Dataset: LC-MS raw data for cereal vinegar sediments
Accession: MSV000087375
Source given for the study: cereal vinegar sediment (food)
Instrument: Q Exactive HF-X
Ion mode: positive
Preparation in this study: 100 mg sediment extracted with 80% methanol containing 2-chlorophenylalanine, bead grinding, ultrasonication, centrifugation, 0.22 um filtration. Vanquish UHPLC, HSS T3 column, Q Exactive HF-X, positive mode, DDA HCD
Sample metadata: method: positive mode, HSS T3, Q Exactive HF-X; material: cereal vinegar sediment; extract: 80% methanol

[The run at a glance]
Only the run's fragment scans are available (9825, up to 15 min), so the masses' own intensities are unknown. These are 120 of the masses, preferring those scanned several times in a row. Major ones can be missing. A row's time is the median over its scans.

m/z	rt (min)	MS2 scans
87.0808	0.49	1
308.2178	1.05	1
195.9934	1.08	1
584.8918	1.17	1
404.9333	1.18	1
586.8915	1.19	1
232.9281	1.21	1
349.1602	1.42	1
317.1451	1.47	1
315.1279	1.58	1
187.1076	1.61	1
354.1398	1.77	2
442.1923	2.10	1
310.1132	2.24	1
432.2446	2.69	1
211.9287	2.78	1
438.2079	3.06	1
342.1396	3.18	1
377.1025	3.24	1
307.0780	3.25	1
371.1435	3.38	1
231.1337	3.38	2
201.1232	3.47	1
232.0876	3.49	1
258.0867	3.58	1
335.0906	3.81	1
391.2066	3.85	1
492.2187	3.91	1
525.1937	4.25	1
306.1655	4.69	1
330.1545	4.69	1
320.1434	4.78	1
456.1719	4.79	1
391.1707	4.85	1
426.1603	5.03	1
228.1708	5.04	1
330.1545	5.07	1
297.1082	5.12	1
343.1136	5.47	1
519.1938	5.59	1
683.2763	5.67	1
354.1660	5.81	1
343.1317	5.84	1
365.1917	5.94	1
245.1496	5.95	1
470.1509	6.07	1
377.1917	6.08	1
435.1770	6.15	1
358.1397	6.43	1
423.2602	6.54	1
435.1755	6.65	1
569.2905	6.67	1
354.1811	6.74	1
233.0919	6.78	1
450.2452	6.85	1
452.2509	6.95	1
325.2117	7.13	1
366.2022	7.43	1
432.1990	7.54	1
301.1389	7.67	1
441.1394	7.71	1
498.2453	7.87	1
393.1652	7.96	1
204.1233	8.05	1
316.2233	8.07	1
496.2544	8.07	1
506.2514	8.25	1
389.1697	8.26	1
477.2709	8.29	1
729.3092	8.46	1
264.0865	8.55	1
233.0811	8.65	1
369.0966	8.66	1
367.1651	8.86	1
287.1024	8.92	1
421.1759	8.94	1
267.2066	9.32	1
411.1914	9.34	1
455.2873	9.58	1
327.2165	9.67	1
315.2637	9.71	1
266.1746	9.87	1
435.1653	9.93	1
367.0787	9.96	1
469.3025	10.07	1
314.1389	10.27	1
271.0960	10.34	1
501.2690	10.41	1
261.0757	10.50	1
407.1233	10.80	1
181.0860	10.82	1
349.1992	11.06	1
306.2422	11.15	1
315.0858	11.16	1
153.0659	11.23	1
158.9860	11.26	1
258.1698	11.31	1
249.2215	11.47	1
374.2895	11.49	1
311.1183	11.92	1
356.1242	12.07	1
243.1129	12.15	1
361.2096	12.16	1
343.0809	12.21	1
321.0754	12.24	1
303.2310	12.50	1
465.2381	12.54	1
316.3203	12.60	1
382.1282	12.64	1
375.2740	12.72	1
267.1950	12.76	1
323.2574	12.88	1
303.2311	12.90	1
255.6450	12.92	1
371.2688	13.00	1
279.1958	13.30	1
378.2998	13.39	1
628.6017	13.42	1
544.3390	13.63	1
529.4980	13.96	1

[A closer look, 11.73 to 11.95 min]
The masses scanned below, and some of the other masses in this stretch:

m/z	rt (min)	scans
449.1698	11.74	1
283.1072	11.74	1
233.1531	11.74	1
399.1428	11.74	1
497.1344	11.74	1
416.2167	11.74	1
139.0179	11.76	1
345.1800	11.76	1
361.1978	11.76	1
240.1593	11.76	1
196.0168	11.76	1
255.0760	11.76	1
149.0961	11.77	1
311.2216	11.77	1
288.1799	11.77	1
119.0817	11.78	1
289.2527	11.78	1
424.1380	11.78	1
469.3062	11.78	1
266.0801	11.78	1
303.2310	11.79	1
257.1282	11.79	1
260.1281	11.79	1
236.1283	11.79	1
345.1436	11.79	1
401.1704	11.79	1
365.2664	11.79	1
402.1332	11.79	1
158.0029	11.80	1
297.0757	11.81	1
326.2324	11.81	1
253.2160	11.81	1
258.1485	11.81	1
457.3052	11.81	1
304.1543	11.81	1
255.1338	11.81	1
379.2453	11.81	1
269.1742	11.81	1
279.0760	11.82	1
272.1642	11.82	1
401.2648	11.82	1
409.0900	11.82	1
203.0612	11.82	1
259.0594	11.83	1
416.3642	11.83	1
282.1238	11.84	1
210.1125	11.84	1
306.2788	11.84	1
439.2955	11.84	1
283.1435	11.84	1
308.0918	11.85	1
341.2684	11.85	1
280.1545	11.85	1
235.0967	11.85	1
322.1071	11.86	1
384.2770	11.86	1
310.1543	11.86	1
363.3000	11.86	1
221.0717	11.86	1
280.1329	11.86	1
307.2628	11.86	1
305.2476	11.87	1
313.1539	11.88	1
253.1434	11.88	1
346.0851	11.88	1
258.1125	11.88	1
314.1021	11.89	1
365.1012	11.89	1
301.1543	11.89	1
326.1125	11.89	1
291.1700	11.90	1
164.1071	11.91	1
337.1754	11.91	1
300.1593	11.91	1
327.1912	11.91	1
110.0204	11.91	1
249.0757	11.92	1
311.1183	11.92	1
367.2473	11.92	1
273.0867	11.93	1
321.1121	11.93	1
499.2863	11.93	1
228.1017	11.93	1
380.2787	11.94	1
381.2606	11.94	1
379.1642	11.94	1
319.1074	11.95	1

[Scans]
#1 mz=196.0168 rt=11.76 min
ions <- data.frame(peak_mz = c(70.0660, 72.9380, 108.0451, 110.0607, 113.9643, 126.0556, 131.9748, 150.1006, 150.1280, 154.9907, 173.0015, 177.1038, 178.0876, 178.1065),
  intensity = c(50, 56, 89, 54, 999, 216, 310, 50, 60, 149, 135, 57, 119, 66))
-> Small ions: 108.0451 C6H6NO+.

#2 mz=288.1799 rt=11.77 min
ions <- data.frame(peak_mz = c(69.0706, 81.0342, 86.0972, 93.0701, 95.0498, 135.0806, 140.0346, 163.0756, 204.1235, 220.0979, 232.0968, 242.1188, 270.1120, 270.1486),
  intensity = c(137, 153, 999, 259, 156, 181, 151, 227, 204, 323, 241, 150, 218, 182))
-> Ion formula probably C14H26NO5+. This spectrum alone may not be enough to confirm it. Estimated probability 0.53.
Assigned peaks: 204.1235: C9H18NO4+ loss of C5H8O; 140.0346: C6H6NO3+; 135.0806: C9H11O+; 95.0498: C6H7O+; 93.0701: C7H9+; 86.0972: C5H12N+; 81.0342: C5H5O+; 69.0706: C5H9+

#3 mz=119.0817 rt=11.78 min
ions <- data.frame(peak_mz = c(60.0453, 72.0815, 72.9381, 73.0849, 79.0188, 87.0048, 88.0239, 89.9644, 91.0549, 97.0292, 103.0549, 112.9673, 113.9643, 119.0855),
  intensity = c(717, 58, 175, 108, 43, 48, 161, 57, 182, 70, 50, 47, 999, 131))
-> Ion formula probably C4H11N2O2+. Another ion of the same compound would help confirm this. Much of the strong signal is not assigned to this ion.

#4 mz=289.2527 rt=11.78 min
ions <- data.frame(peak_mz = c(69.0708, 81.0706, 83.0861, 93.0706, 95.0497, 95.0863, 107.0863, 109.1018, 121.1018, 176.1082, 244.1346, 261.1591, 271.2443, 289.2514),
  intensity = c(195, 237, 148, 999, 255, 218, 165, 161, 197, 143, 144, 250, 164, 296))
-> Formula only (level 4): ion C20H33O+; adduct uncertain.
Assigned peaks: 289.2514: C20H33O+ precursor; 271.2443: C20H31+ loss of H2O; 121.1018: C9H13+; 109.1018: C8H13+; 107.0863: C8H11+; 95.0863: C7H11+; 95.0497: C6H7O+; 93.0706: C7H9+; 83.0861: C6H11+; 81.0706: C6H9+; 69.0708: C5H9+

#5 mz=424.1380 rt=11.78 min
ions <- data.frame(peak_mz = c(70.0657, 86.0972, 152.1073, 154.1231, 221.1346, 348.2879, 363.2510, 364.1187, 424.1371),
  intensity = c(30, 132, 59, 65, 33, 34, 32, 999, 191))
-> Mass differences fit C2H4O2 to 364.1187. Small ions: 154.1231 C9H16NO+, 152.1073 C9H14NO+, 86.0972 C5H12N+. Formula candidates: C15H26N3O9S+ 0.27; C23H22NO7+ 0.22.

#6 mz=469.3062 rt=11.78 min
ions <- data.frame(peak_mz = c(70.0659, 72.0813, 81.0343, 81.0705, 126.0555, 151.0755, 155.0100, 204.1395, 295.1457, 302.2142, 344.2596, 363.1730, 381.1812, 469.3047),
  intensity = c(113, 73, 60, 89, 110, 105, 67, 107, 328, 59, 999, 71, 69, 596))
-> Formula candidates: C28H41N2O4+ 0.51. Top candidate: [M+H]+ of C28H40N2O4. Assuming C28H41N2O4+: assigned product ions: 344.2596 C22H34NO2+, 295.1457 C18H19N2O2+, 204.1395 C13H18NO+, 155.0100 C5H3N2O4+, 151.0755 C9H11O2+, 126.0555 C6H8NO2+, 81.0705 C6H9+, 81.0343 C5H5O+, 72.0813 C4H10N+, 70.0659 C4H8N+.

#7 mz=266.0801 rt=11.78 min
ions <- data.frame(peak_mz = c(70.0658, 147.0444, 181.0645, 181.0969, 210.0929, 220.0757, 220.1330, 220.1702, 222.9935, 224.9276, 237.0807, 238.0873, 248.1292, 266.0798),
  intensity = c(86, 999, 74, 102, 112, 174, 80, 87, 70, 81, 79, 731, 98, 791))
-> Mass differences fit CO to 238.0873, CH2O2 to 220.0757. Small ions: 70.0658 C4H8N+. Formula candidates: C16H12NO3+ 0.37.

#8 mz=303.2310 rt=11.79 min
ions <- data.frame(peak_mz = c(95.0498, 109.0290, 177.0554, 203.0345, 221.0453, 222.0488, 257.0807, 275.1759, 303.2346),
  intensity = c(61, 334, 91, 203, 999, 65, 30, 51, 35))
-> Small ions: 109.0290 C6H5O2+, 95.0498 C6H7O+.

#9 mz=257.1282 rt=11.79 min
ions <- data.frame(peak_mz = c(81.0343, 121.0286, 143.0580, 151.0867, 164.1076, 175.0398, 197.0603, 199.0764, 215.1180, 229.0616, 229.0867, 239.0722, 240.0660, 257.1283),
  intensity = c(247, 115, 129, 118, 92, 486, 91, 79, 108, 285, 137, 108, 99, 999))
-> Mass differences fit C2H2O to 215.1180. Small ions: 164.1076 C10H14NO+, 81.0343 C5H5O+.

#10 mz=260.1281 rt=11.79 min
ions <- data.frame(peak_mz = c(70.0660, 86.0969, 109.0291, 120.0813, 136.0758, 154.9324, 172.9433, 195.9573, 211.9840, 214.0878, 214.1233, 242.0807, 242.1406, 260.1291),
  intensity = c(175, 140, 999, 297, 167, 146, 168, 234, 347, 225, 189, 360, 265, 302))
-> Ion formula probably C15H18NO3+. This spectrum alone may not be enough to confirm it. Estimated probability 0.53.
Assigned peaks: 260.1291: C15H18NO3+ precursor; 214.1233: C14H16NO+ loss of CH2O2; 214.0878: C13H12NO2+ loss of C2H6O; 136.0758: C8H10NO+; 120.0813: C8H10N+; 109.0291: C6H5O2+; 86.0969: C5H12N+; 70.0660: C4H8N+

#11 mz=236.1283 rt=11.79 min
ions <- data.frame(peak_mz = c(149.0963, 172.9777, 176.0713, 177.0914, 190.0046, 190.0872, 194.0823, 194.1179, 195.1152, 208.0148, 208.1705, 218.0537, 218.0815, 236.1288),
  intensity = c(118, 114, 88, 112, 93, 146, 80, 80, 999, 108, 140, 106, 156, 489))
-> Ion formula probably C13H18NO3+. This spectrum alone may not be enough to confirm it.

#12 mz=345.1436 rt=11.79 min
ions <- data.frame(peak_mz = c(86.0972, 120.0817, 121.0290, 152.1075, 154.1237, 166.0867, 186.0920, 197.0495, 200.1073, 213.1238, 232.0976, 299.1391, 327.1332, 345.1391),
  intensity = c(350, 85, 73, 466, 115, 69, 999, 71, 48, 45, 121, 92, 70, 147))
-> Formula candidates: C18H21N2O5+ 0.69. Top candidate: [M+H]+ of C18H20N2O5. Assuming C18H21N2O5+: fragment formulas: 232.0976 C13H14NO3+, 213.1238 C10H17N2O3+, 200.1073 C13H14NO+, 186.0920 C12H12NO+, 166.0867 C9H12NO2+, 154.1237 C9H16NO+, 152.1075 C9H14NO+, 121.0290 C7H5O2+, 120.0817 C8H10N+, 86.0972 C5H12N+.

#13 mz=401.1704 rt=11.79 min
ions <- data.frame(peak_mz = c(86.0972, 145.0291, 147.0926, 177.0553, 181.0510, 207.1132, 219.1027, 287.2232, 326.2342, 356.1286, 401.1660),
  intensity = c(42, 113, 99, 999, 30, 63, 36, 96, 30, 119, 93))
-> Ion formula probably C21H25N2O6+. Estimated probability 0.79.
Assigned peaks: 207.1132: C11H15N2O2+; 177.0553: C10H9O3+; 147.0926: C9H11N2+; 145.0291: C9H5O2+; 86.0972: C5H12N+

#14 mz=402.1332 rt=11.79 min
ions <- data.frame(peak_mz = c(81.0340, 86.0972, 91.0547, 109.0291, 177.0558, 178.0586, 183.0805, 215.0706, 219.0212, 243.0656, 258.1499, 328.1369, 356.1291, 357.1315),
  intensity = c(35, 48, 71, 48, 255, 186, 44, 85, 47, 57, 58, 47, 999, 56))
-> Mass differences fit CH2O2 to 356.1291. Small ions: 91.0547 C7H7+.

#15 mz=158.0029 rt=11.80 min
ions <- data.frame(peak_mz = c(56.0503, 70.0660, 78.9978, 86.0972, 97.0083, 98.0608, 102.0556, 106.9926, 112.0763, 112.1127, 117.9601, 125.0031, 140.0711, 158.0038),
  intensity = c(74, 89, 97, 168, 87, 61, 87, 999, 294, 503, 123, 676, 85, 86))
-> Unknown.

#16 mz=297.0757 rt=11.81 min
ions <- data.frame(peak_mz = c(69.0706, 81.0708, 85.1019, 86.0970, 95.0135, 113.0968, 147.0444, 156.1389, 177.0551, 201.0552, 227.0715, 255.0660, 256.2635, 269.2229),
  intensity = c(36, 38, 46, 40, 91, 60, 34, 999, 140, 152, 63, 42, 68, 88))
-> Ion formula probably C17H13O5+. Another ion of the same compound would help confirm this.

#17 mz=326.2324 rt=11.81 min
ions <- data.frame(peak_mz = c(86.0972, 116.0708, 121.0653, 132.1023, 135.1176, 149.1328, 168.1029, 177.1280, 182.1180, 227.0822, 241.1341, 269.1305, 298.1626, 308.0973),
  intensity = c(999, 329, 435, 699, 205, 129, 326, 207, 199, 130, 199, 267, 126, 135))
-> C18H32NO4+; most likely C18H31NO4 as [M+H]+. No structure assigned. Estimated probability 0.86. Likely class: Carboxylic acids and derivatives.
Assigned peaks: 182.1180: C10H16NO2+; 177.1280: C12H17O+; 168.1029: C9H14NO2+; 149.1328: C11H17+; 135.1176: C10H15+; 132.1023: C6H14NO2+; 121.0653: C8H9O+; 116.0708: C5H10NO2+; 86.0972: C5H12N+

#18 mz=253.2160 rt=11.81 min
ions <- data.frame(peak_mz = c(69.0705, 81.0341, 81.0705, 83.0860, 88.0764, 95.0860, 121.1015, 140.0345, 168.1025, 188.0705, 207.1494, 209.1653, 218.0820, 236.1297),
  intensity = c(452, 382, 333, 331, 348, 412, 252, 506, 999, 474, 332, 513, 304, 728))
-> Small ions: 121.1015 C9H13+, 95.0860 C7H11+, 83.0860 C6H11+, 81.0705 C6H9+, 81.0341 C5H5O+, 69.0705 C5H9+.

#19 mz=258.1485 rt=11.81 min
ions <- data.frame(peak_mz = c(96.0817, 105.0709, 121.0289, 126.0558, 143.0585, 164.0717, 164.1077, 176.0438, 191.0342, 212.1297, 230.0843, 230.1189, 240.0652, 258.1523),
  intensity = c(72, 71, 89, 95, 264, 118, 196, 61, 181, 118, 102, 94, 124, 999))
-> Mass differences fit C2H4 to 230.1189. Small ions: 164.1077 C10H14NO+, 126.0558 C6H8NO2+, 105.0709 C8H9+, 96.0817 C6H10N+.

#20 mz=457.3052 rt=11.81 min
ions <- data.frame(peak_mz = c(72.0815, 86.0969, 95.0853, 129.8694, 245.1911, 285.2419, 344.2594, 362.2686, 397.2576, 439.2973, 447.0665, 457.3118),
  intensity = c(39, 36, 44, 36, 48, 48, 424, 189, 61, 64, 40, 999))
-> Mass differences fit H2O to 439.2973. Small ions: 86.0969 C5H12N+, 72.0815 C4H10N+.

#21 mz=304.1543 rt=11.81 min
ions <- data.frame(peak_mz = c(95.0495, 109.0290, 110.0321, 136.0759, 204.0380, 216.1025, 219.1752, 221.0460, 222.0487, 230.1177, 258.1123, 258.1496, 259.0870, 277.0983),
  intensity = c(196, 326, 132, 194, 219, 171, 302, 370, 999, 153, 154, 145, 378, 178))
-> Ion formula probably C17H22NO4+.

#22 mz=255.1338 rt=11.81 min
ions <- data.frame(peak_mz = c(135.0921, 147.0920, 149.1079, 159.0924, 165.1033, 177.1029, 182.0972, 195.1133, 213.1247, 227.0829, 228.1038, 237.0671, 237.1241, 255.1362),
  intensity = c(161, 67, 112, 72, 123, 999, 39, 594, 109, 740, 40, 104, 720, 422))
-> C12H19N2O4+; most likely C12H18N2O4 as [M+H]+. No structure assigned. Estimated probability 0.93.
Assigned peaks: 255.1362: C12H19N2O4+ precursor; 237.1241: C12H17N2O3+ loss of H2O; 213.1247: C10H17N2O3+ loss of C2H2O; 195.1133: C10H15N2O2+ loss of C2H4O2; 177.1029: C10H13N2O+ loss of C2H6O3; 165.1033: C9H13N2O+ loss of C3H6O3; 159.0924: C10H11N2+; 149.1079: C9H13N2+; 147.0920: C9H11N2+; 135.0921: C8H11N2+

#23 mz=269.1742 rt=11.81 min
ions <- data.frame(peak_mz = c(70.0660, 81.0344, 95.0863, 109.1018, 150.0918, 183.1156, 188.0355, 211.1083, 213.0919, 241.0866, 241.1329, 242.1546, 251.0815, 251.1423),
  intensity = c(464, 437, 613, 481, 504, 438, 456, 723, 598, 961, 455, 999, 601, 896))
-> Small ions: 109.1018 C8H13+, 95.0863 C7H11+, 81.0344 C5H5O+, 70.0660 C4H8N+. Commonly read as 70.0660 (proline immonium), though other structures fit.

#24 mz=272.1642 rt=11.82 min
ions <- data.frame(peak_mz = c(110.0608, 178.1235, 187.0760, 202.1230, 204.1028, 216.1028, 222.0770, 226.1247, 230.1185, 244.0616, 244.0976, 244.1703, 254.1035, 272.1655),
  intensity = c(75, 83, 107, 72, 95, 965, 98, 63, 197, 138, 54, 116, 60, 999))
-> Composition C17H22NO2+; not identified further. Estimated probability 0.91.
Assigned peaks: 272.1655: C17H22NO2+ precursor; 244.1703: C16H22NO+ loss of CO; 230.1185: C14H16NO2+ loss of C3H6; 216.1028: C13H14NO2+ loss of C4H8; 204.1028: C12H14NO2+ loss of C5H8; 202.1230: C13H16NO+ loss of C4H6O; 187.0760: C12H11O2+ loss of C5H11N; 178.1235: C11H16NO+ loss of C6H6O; 110.0608: C6H8NO+

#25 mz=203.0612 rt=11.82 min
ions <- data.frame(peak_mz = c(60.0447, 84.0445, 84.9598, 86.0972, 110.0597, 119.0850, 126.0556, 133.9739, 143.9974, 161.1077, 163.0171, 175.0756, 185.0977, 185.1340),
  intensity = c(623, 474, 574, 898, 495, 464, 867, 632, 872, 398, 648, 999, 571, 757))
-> Small ions: 126.0556 C6H8NO2+, 84.0445 C4H6NO+, 60.0447 C2H6NO+. Commonly read as 84.0445 (glutamate or glutamine fragment), though other structures fit.

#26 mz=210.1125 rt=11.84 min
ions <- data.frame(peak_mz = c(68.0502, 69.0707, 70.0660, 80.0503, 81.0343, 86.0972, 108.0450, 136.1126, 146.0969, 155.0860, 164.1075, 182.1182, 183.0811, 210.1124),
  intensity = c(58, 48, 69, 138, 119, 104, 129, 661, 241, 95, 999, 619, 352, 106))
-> C11H16NO3+; most likely C11H15NO3 as [M+H]+. No structure assigned. Estimated probability 0.96. Likely class: Carboxylic acids and derivatives.
Structure candidates for C11H15NO3 [M+H]+, most likely first: 2-(2-formylpyrrol-1-yl)-4-methylpentanoic acid, CC(C)CC(C(=O)O)n1cccc1C=O, p=12%; 2-(2-formylpyrrol-1-yl)-3-methylpentanoic acid, CCC(C)C(C(=O)O)n1cccc1C=O, p=12%; 6-(5-formyl-1H-pyrrol-2-yl)hexanoic acid, O=Cc1ccc(CCCCCC(=O)O)[nH]1, p=5%; not listed, p=71%
Assigned peaks: 210.1124: C11H16NO3+ precursor; 182.1182: C10H16NO2+ loss of CO; 164.1075: C10H14NO+ loss of CH2O2; 146.0969: C10H12N+ loss of CH2O2 + H2O; 136.1126: C9H14N+ loss of C2H2O3; 108.0450: C6H6NO+; 86.0972: C5H12N+; 81.0343: C5H5O+; 80.0503: C5H6N+; 70.0660: C4H8N+; 69.0707: C5H9+; 68.0502: C4H6N+

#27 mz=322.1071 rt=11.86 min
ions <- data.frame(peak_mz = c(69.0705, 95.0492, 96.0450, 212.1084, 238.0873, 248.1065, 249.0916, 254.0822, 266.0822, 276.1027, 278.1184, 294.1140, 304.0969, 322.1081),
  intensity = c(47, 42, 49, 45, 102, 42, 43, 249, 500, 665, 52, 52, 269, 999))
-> Composition C19H16NO4+; not identified further. Estimated probability 0.98.
Assigned peaks: 322.1081: C19H16NO4+ precursor; 294.1140: C18H16NO3+ loss of CO; 278.1184: C18H16NO2+ loss of CO2; 276.1027: C18H14NO2+ loss of CH2O2; 266.0822: C16H12NO3+ loss of C3H4O; 254.0822: C15H12NO3+ loss of C4H4O; 249.0916: C17H13O2+ loss of C2H3NO2; 238.0873: C15H12NO2+ loss of C4H4O2; 96.0450: C5H6NO+; 95.0492: C6H7O+; 69.0705: C5H9+

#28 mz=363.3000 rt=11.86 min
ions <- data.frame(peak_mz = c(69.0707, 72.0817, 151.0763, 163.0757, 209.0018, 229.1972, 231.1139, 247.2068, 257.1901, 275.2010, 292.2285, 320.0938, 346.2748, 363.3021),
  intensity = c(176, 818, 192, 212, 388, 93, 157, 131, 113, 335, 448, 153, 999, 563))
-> C22H39N2O2+; most likely C22H38N2O2 as [M+H]+. No structure assigned. Estimated probability 0.77.
Assigned peaks: 363.3021: C22H39N2O2+ precursor; 346.2748: C22H36NO2+ loss of NH3; 292.2285: C18H30NO2+ loss of C4H9N; 275.2010: C18H27O2+ loss of C4H12N2; 247.2068: C17H27O+; 163.0757: C10H11O2+; 151.0763: C9H11O2+; 72.0817: C4H10N+; 69.0707: C5H9+

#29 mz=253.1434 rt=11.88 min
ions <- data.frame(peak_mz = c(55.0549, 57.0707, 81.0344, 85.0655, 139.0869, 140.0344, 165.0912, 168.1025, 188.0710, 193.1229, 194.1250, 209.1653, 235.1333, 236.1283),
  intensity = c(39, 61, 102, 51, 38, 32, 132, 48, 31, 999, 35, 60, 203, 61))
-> C14H21O4+; most likely C14H20O4 as [M+H]+. No structure assigned. Estimated probability 0.79.
Assigned peaks: 235.1333: C14H19O3+ loss of H2O; 193.1229: C12H17O2+ loss of C2H4O2; 165.0912: C10H13O2+ loss of C4H8O2; 85.0655: C5H9O+; 81.0344: C5H5O+; 57.0707: C4H9+

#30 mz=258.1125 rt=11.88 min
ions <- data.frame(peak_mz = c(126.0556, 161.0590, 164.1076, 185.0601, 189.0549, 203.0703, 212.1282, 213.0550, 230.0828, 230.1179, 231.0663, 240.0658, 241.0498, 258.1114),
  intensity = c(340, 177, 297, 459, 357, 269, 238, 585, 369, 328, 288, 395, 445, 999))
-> Composition C15H16NO3+; not identified further. Estimated probability 0.97.
Assigned peaks: 258.1114: C15H16NO3+ precursor; 230.1179: C14H16NO2+ loss of CO; 230.0828: C13H12NO3+ loss of C2H4; 213.0550: C13H9O3+ loss of C2H7N; 203.0703: C12H11O3+ loss of C3H5N; 189.0549: C11H9O3+ loss of C4H7N; 185.0601: C12H9O2+ loss of C3H7NO; 126.0556: C6H8NO2+

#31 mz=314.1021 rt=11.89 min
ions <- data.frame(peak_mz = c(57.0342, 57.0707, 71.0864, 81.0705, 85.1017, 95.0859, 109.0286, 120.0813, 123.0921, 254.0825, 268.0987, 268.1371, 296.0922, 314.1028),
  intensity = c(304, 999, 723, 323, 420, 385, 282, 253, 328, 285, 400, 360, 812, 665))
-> Ion formula probably C17H16NO5+. Estimated probability 0.84.
Assigned peaks: 314.1028: C17H16NO5+ precursor; 296.0922: C17H14NO4+ loss of H2O; 268.0987: C16H14NO3+ loss of CH2O2; 254.0825: C15H12NO3+ loss of C2H4O2; 120.0813: C8H10N+; 109.0286: C6H5O2+; 95.0859: C7H11+; 81.0705: C6H9+; 57.0707: C4H9+; 57.0342: C3H5O+

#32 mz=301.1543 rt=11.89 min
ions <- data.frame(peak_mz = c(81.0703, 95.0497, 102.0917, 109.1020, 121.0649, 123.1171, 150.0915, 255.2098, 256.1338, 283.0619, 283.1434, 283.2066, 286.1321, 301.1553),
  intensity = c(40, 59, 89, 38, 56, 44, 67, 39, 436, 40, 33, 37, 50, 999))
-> Composition C17H21N2O3+; not identified further. Estimated probability 1.00.
Assigned peaks: 301.1553: C17H21N2O3+ precursor; 286.1321: C16H18N2O3+•; 256.1338: C16H18NO2+ loss of CH3NO; 150.0915: C9H12NO+; 123.1171: C9H15+; 121.0649: C8H9O+; 109.1020: C8H13+; 102.0917: C5H12NO+; 95.0497: C6H7O+; 81.0703: C6H9+

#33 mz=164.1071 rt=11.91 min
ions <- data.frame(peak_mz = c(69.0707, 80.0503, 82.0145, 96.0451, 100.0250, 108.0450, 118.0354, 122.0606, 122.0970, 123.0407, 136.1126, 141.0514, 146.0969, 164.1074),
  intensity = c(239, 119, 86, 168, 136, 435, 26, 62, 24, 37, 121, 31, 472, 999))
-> Composition C10H14NO+; not identified further. Estimated probability 1.00.
Assigned peaks: 164.1074: C10H14NO+ precursor; 146.0969: C10H12N+ loss of H2O; 136.1126: C9H14N+ loss of CO; 122.0970: C8H12N+ loss of C2H2O; 122.0606: C7H8NO+ loss of C3H6; 108.0450: C6H6NO+ loss of C4H8; 96.0451: C5H6NO+ loss of C5H8; 80.0503: C5H6N+ loss of C5H8O; 69.0707: C5H9+ loss of C5H5NO

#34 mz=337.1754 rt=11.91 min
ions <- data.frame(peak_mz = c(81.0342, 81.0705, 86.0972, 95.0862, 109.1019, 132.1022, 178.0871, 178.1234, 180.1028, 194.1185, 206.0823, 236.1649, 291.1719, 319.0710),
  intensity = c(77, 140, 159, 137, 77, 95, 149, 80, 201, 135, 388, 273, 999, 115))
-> C17H25N2O5+; most likely C17H24N2O5 as [M+H]+. No structure assigned. Estimated probability 0.83.
Assigned peaks: 291.1719: C16H23N2O3+ loss of CH2O2; 236.1649: C14H22NO2+; 206.0823: C11H12NO3+; 194.1185: C11H16NO2+; 180.1028: C10H14NO2+; 178.1234: C11H16NO+; 178.0871: C10H12NO2+; 132.1022: C6H14NO2+; 109.1019: C8H13+; 95.0862: C7H11+; 86.0972: C5H12N+; 81.0705: C6H9+; 81.0342: C5H5O+

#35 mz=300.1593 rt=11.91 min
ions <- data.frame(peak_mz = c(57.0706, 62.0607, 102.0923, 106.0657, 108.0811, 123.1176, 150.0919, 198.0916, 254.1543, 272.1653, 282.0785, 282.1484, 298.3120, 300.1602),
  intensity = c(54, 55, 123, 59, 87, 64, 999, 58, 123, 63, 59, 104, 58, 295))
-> Composition C18H22NO3+; not identified further. Estimated probability 0.99.
Assigned peaks: 300.1602: C18H22NO3+ precursor; 272.1653: C17H22NO2+ loss of CO; 254.1543: C17H20NO+ loss of CH2O2; 198.0916: C13H12NO+; 150.0919: C9H12NO+; 123.1176: C9H15+; 108.0811: C7H10N+; 106.0657: C7H8N+; 102.0923: C5H12NO+; 62.0607: C2H8NO+; 57.0706: C4H9+

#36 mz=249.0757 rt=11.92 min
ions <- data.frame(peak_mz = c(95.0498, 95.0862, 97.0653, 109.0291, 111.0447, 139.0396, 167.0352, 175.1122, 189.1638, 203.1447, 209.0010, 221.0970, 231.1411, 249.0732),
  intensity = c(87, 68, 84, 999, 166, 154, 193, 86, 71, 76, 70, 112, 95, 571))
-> Composition C13H13O5+; not identified further. Estimated probability 0.96.
Assigned peaks: 167.0352: C8H7O4+ loss of C5H6O; 139.0396: C7H7O3+; 111.0447: C6H7O2+; 109.0291: C6H5O2+; 97.0653: C6H9O+; 95.0498: C6H7O+

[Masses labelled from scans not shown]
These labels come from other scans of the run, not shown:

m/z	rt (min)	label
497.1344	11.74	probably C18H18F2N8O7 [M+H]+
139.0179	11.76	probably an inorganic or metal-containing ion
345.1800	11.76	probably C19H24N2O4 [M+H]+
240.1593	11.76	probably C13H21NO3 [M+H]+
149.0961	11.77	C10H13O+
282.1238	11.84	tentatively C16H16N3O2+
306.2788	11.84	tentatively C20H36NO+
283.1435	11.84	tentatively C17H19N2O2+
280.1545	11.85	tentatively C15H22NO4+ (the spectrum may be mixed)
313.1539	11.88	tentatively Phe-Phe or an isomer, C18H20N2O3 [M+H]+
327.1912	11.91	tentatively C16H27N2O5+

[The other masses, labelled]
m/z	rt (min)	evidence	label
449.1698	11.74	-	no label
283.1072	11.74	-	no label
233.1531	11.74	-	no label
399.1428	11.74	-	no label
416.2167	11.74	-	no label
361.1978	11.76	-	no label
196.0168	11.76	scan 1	no label
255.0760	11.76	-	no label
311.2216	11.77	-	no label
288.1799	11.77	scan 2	tentatively C14H26NO5+
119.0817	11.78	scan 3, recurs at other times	tentatively C4H11N2O2+ (the spectrum may be mixed) (perhaps background, or a peak's tail)
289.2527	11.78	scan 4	C20H33O+
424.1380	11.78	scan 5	no label
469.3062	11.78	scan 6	no label
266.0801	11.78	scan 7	no label
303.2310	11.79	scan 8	no label
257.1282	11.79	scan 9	no label
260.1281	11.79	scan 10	tentatively C15H18NO3+
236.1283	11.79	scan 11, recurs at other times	tentatively C13H18NO3+ (perhaps background, or a peak's tail)
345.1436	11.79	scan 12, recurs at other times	no label (perhaps background, or a peak's tail)
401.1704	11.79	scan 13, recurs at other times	tentatively C21H25N2O6+ (perhaps background, or a peak's tail)
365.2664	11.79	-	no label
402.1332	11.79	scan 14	no label
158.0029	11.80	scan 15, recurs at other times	no label (perhaps background, or a peak's tail)
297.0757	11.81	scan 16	tentatively C17H13O5+
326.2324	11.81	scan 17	probably C18H31NO4 [M+H]+
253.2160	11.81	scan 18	no label
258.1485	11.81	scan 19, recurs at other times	no label (perhaps background, or a peak's tail)
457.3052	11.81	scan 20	no label
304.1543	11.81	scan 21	tentatively C17H22NO4+
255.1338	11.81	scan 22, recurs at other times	probably C12H18N2O4 [M+H]+ (perhaps background, or a peak's tail)
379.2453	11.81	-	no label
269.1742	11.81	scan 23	no label
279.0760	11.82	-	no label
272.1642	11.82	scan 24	C17H22NO2+
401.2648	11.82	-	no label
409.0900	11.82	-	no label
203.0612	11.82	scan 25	no label
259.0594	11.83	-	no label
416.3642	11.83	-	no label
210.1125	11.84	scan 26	probably C11H15NO3 [M+H]+
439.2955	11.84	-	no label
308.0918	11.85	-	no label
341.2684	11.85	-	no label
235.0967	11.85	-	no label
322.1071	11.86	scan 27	C19H16NO4+
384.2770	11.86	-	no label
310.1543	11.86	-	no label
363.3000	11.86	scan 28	probably C22H38N2O2 [M+H]+
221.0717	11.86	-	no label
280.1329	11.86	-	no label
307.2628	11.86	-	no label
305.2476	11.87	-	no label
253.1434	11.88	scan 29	probably C14H20O4 [M+H]+
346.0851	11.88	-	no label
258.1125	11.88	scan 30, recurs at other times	C15H16NO3+ (perhaps background, or a peak's tail)
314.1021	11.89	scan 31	tentatively C17H16NO5+
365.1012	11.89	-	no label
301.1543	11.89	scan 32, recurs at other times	C17H21N2O3+ (perhaps background, or a peak's tail)
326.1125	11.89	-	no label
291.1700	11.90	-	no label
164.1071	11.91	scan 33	C10H14NO+
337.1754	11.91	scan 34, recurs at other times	probably C17H24N2O5 [M+H]+ (perhaps background, or a peak's tail)
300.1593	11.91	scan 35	C18H22NO3+
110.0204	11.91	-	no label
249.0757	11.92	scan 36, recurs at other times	C13H13O5+ (perhaps background, or a peak's tail)
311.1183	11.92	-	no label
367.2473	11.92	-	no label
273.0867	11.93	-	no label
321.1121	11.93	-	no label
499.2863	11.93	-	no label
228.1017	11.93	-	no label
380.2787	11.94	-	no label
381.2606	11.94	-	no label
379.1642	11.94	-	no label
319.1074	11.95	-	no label